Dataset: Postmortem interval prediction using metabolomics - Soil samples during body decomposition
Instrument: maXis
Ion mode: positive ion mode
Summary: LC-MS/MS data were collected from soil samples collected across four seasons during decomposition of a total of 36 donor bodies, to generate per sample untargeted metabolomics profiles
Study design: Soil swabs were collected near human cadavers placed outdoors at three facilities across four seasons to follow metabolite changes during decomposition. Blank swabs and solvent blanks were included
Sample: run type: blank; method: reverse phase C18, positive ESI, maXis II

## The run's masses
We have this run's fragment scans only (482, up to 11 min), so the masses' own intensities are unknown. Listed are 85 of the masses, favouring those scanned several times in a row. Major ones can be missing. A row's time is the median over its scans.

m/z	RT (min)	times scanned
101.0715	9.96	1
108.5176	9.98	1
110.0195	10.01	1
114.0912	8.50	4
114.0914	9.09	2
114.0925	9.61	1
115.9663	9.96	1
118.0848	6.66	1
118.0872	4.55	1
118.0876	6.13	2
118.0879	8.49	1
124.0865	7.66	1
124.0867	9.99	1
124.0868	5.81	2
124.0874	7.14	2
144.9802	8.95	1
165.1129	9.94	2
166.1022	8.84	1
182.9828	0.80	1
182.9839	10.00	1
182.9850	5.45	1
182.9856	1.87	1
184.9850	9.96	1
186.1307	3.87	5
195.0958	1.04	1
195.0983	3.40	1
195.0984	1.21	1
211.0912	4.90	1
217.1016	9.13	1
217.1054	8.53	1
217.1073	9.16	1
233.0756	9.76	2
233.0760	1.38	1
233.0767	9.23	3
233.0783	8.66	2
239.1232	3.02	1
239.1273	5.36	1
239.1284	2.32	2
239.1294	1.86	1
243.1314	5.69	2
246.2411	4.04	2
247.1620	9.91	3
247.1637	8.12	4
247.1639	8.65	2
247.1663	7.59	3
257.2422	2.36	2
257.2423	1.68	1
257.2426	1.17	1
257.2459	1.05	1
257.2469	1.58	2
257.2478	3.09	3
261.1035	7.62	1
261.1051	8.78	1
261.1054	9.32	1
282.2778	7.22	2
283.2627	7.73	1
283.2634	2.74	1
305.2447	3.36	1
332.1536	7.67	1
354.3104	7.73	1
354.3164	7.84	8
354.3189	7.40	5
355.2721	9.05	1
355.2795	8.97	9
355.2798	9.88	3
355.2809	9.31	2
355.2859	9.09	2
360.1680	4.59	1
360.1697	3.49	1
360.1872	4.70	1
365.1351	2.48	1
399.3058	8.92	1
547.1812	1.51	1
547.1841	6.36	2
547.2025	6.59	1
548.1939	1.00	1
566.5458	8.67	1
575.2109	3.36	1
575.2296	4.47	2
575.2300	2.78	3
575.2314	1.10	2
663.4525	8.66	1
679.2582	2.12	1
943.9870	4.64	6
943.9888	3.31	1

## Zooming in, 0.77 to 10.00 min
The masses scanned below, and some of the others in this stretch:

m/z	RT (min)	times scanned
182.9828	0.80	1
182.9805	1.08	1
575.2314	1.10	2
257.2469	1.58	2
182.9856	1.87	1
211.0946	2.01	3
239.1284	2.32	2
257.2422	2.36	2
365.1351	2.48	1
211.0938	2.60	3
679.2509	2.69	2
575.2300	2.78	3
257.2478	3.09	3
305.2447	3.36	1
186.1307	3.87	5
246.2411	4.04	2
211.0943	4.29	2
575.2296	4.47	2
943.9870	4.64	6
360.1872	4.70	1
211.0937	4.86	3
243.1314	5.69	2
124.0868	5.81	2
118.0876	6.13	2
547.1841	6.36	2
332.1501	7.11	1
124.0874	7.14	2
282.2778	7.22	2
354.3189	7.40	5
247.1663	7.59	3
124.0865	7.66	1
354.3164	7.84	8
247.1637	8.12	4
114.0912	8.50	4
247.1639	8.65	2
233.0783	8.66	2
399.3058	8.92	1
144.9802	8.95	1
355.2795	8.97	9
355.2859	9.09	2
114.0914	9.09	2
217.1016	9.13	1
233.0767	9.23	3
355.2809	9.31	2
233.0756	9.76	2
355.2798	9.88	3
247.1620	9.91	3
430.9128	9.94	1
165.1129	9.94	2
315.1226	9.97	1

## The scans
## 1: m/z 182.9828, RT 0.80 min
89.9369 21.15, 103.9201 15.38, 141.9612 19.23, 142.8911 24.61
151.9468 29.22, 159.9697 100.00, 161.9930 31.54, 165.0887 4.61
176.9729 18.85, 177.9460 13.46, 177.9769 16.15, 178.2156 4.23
Likely inorganic or metal-containing ion. This scan alone may not settle the call.

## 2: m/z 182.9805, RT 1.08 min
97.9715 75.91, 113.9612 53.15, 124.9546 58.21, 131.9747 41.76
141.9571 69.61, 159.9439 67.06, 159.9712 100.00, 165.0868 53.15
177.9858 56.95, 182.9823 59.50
Likely inorganic or metal-containing ion.

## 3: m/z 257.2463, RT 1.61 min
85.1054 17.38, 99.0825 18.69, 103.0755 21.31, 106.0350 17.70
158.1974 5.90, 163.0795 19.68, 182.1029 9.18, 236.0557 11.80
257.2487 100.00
Tentative composition C16H33O2+.

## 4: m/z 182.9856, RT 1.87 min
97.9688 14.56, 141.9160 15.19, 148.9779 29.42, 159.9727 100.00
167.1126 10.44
Likely inorganic or metal-containing ion. This scan alone may not settle the call.

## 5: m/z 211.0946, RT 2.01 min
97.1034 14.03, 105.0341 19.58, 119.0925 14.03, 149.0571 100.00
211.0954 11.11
Ion formula C11H15O4+; adduct and structure open. This scan alone may not settle the call. Some main peaks are unassigned, so the spectrum may be mixed.

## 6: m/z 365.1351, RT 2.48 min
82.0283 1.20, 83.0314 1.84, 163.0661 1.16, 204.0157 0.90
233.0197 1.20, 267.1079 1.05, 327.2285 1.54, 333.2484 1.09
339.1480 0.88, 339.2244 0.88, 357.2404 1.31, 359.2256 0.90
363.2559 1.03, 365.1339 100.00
Tentative composition C20H22NaO5+. Another ion of the same compound would help confirm this.

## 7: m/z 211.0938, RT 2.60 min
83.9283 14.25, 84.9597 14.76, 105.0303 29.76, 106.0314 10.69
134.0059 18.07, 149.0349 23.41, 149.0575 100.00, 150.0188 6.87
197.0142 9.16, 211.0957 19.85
Ion formula C11H15O4+; adduct and structure open. This scan alone may not settle the call. Some main peaks are unassigned, so the spectrum may be mixed.

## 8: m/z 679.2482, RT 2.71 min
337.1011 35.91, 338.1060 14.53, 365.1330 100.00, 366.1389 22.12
Formula candidates: C33H44O13P+ 0.18; C29H43O18+ 0.09.

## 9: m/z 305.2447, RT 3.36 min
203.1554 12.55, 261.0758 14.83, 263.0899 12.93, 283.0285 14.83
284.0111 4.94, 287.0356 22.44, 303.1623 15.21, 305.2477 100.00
Tentative composition C18H34NaO2+. Another ion of the same compound would help confirm this.

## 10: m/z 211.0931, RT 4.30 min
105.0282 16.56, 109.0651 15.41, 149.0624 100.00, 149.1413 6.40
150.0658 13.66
Tentative composition C11H15O4+. This scan alone may not settle the call. Some main peaks are unassigned, so the spectrum may be mixed.

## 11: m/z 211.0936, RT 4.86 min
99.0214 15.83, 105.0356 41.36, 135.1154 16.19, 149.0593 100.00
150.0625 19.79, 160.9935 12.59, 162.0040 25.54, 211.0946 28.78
Likely formula C11H14O4 ([M+H]+, ion C11H15O4+). This scan alone may not settle the call.
Fragment ions: 149.0593 C9H9O2+ loss of C2H6O2 | 211.0946 C11H15O4+ precursor
Possible structures for C11H14O4 [M+H]+ (probability): 2-(2-Hydroxyethoxy)ethyl benzoate, O=C(OCCOCCO)c1ccccc1 (0.36) | 2-(methoxymethoxy)ethyl benzoate, COCOCCOC(=O)c1ccccc1 (0.04) | none of these (0.60)

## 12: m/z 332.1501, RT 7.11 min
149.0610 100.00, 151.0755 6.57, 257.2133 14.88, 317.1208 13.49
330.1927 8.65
Ion formula C18H22NO5+; adduct and structure open. This scan alone may not settle the call.
Fragment ions: 149.0610 C9H9O2+ loss of C9H13NO3 | 151.0755 C9H11O2+ loss of C9H11NO3

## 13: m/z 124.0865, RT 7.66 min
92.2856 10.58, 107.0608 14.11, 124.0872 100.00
Tentative composition C6H10N3+. Possibly formed in the source.
Fragment ions: 107.0608 C6H7N2+ loss of NH3 | 124.0872 C6H10N3+ precursor

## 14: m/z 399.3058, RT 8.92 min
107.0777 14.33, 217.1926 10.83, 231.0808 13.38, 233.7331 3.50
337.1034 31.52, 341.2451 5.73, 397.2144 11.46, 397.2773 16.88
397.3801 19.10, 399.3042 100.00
Tentative composition C28H40Na+. Another ion of the same compound would help confirm this.

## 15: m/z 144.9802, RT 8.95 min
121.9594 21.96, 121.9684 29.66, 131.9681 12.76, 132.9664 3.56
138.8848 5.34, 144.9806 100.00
Tentative composition C2H7ClO3P+. This scan alone may not settle the call.

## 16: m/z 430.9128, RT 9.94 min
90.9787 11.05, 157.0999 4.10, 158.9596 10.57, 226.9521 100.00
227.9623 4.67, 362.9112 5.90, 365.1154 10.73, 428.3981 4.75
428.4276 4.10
Likely salt cluster ion.

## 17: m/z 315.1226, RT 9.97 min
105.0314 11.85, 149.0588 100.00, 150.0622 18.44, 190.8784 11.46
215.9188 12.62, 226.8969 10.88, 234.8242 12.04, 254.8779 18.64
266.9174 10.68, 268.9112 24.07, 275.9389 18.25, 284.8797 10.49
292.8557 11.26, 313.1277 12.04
Tentative composition C18H19O5+. Another ion of the same compound would help confirm this. Some main peaks are unassigned, so the spectrum may be mixed.

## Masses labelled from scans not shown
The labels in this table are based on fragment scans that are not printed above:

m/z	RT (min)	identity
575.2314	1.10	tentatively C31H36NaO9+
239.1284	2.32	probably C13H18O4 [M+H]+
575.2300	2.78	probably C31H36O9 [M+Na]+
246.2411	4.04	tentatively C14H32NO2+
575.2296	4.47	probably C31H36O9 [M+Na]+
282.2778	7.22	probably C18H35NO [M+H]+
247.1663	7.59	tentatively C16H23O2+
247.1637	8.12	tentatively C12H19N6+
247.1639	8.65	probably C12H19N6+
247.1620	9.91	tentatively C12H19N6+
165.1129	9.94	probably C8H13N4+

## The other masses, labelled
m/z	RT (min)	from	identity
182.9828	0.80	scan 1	probably an inorganic or metal-containing ion
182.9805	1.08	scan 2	probably an inorganic or metal-containing ion
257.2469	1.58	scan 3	tentatively C16H33O2+
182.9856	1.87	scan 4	probably an inorganic or metal-containing ion
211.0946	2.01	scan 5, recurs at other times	probably C11H15O4+ (the spectrum may be mixed) (perhaps background, or a peak's tail)
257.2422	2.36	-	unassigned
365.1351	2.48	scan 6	tentatively C20H22NaO5+
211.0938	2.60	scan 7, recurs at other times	probably C11H15O4+ (the spectrum may be mixed) (perhaps background, or a peak's tail)
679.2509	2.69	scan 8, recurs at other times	unassigned (perhaps background, or a peak's tail)
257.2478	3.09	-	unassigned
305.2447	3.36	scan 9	tentatively C18H34NaO2+
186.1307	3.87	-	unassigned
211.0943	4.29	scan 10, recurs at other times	tentatively C11H15O4+ (the spectrum may be mixed) (perhaps background, or a peak's tail)
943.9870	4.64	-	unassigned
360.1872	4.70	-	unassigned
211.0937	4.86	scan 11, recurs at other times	probably C11H14O4 [M+H]+ (perhaps background, or a peak's tail)
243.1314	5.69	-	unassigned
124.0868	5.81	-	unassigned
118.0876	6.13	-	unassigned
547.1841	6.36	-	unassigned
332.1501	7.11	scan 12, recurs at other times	probably C18H22NO5+ (perhaps background, or a peak's tail)
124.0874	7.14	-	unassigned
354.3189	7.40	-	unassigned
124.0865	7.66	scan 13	tentatively C6H10N3+
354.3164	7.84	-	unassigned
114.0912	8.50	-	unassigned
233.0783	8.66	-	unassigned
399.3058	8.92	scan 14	tentatively C28H40Na+
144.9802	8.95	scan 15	tentatively C2H7ClO3P+
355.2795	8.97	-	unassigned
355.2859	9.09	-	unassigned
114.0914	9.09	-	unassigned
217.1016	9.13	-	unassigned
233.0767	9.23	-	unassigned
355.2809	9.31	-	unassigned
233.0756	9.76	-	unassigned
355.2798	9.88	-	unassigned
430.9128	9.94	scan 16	probably a salt cluster ion
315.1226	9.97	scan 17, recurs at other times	tentatively C18H19O5+ (the spectrum may be mixed) (perhaps background, or a peak's tail)